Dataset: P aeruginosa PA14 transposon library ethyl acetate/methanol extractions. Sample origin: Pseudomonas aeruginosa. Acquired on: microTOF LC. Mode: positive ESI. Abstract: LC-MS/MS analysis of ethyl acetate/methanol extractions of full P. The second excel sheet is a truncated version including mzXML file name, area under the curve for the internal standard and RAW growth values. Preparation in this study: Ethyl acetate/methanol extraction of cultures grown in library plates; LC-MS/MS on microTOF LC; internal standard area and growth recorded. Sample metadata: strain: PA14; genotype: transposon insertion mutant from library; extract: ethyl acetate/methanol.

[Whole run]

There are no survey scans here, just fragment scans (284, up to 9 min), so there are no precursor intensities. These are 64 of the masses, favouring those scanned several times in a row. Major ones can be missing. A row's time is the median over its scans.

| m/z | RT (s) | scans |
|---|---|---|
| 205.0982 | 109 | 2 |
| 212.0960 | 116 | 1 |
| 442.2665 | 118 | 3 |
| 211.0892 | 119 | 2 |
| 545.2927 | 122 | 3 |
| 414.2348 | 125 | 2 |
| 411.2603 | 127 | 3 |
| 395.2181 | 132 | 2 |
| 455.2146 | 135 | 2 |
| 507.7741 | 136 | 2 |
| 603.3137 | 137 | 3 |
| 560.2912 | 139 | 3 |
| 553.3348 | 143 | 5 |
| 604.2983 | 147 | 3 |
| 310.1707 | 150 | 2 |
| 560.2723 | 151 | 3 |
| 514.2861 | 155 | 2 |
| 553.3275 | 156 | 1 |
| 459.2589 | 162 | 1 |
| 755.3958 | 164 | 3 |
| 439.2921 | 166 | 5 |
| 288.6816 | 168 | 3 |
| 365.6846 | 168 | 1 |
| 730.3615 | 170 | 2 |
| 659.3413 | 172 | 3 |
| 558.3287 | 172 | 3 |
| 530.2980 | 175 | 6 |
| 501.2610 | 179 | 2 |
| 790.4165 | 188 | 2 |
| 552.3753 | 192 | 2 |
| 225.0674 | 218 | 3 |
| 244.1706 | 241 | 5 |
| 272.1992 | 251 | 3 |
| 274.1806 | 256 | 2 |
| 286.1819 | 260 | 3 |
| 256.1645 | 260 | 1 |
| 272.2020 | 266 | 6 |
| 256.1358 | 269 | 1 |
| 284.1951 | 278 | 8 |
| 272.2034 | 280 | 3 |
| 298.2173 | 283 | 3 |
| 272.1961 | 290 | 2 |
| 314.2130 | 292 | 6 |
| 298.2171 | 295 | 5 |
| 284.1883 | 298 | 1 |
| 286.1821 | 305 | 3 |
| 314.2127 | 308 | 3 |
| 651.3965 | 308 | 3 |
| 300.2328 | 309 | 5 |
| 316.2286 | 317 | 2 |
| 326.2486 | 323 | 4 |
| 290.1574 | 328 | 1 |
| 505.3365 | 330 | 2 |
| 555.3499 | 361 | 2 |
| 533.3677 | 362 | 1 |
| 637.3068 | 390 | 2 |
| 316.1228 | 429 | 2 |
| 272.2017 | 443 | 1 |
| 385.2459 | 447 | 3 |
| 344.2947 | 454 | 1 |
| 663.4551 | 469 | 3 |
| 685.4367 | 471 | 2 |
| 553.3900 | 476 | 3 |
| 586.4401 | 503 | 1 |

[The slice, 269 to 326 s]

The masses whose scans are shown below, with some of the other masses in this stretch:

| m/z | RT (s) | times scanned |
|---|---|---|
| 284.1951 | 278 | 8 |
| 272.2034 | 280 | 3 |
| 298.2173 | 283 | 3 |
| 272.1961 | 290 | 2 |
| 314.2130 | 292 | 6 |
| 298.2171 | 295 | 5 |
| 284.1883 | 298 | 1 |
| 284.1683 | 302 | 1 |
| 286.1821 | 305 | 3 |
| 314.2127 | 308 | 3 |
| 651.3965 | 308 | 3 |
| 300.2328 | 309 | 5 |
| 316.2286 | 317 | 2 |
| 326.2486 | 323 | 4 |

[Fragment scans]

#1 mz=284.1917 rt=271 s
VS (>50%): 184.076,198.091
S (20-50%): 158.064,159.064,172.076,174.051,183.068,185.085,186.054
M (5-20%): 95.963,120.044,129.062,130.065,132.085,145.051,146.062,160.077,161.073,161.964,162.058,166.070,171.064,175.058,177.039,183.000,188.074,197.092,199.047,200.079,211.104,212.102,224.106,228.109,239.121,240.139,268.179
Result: Likely calcium adduct ion: CaC14H30NO2+. Estimated probability 0.67.

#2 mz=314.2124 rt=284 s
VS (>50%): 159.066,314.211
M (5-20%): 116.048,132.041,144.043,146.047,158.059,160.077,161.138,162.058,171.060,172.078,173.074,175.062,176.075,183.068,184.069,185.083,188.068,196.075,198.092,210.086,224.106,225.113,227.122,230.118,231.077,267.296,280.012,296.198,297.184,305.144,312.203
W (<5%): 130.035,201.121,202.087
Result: Likely formula C20H27NO2 ([M+H]+, ion C20H28NO2+). Estimated probability 0.73.
Peak formulas, by exact mass: 314.211 precursor | 297.184 C20H25O2+ loss of NH3 | 296.198 C20H26NO+ loss of H2O | 230.118 C14H16NO2+ loss of C6H12 | 202.087 C12H12NO2+ | 198.092 C13H12NO+ | 172.078 C11H10NO+ | 160.077 C10H10NO+ | 158.059 C10H8NO+ | 144.043 C9H6NO+ | 116.048 C8H6N+
Chance of each structure for C20H27NO2 [M+H]+: 1-hydroxy-2-[(Z)-undec-4-enyl]quinolin-4-one, CCCCCCC=CCCCc1cc(=O)c2ccccc2n1O (21%) | 2-((Z)-undec-4'-enyl)-4-hydroxyquinoline N-oxide, CCCCCCC=CCCCc1cc(O)c2ccccc2[n+]1[O-] (5%) | 1-methoxy-3-methyl-2-[(E)-non-2-enyl]quinolin-4-one, CCCCCCC=CCc1c(C)c(=O)c2ccccc2n1OC (3%) | something else (71%)

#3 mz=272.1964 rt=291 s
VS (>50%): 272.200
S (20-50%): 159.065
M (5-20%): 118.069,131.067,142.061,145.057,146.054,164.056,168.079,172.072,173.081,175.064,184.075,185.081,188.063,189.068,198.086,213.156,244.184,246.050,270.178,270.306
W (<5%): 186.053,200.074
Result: Likely magnesium adduct ion: MgC13H27N3Na+. This scan alone may not settle the call. Estimated probability 0.68.

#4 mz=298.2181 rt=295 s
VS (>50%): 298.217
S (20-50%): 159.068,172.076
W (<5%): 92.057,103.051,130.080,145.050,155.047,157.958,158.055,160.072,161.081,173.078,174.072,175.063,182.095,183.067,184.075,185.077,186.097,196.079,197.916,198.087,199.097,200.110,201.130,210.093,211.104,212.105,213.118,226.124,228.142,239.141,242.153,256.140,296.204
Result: Tentatively CCCCCCCCC=CCc1cc(=O)c2ccccc2[nH]1 or a related isomer (C20H27NO, [M+H]+). Estimated probability 0.50. Class: Quinolines and derivatives.
Peak formulas, by exact mass: 298.217 precursor | 242.153 C16H20NO+ loss of C4H8 | 212.105 C14H14NO+ loss of C6H14 | 182.095 C13H12N+ | 172.076 C11H10NO+

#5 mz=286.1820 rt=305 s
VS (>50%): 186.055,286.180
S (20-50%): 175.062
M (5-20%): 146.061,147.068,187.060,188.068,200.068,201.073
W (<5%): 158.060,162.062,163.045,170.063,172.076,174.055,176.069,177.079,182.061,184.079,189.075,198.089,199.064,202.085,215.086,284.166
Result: Likely calcium adduct ion: CaC15H29NNa+. Estimated probability 0.79.

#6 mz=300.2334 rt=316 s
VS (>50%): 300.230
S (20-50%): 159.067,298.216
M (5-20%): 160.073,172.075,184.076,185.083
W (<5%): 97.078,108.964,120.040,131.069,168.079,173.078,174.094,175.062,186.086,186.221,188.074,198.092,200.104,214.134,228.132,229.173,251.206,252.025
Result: The ion is C20H30NO+.

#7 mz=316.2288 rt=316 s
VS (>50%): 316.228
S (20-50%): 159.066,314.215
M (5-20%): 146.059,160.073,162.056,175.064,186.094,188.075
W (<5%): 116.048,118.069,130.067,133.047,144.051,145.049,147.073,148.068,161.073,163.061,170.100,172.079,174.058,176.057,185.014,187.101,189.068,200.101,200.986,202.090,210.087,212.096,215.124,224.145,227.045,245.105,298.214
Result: Likely formula C20H29NO2 ([M+H]+, ion C20H30NO2+).

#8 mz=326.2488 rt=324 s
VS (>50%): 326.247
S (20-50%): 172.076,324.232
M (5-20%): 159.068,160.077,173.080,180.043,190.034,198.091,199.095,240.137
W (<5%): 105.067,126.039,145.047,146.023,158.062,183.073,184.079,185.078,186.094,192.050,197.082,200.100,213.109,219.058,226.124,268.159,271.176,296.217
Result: Likely formula C22H31NO ([M+H]+, ion C22H32NO+).

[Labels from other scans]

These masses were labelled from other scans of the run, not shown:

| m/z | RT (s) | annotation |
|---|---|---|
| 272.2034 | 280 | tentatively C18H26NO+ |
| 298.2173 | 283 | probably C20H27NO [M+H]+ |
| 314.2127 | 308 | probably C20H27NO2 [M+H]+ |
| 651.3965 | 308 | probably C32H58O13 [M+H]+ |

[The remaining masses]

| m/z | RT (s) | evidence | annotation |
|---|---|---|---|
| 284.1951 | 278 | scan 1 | probably a calcium adduct ion |
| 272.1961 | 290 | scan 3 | probably a magnesium adduct ion |
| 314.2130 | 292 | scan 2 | probably C20H27NO2 [M+H]+ |
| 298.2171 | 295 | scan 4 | tentatively CCCCCCCCC=CCc1cc(=O)c2ccccc2[nH]1 or an isomer, C20H27NO [M+H]+ |
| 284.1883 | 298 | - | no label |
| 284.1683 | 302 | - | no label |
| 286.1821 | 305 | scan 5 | probably a calcium adduct ion |
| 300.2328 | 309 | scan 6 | probably C20H30NO+ |
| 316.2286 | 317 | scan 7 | probably C20H29NO2 [M+H]+ |
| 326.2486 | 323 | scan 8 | probably C22H31NO [M+H]+ |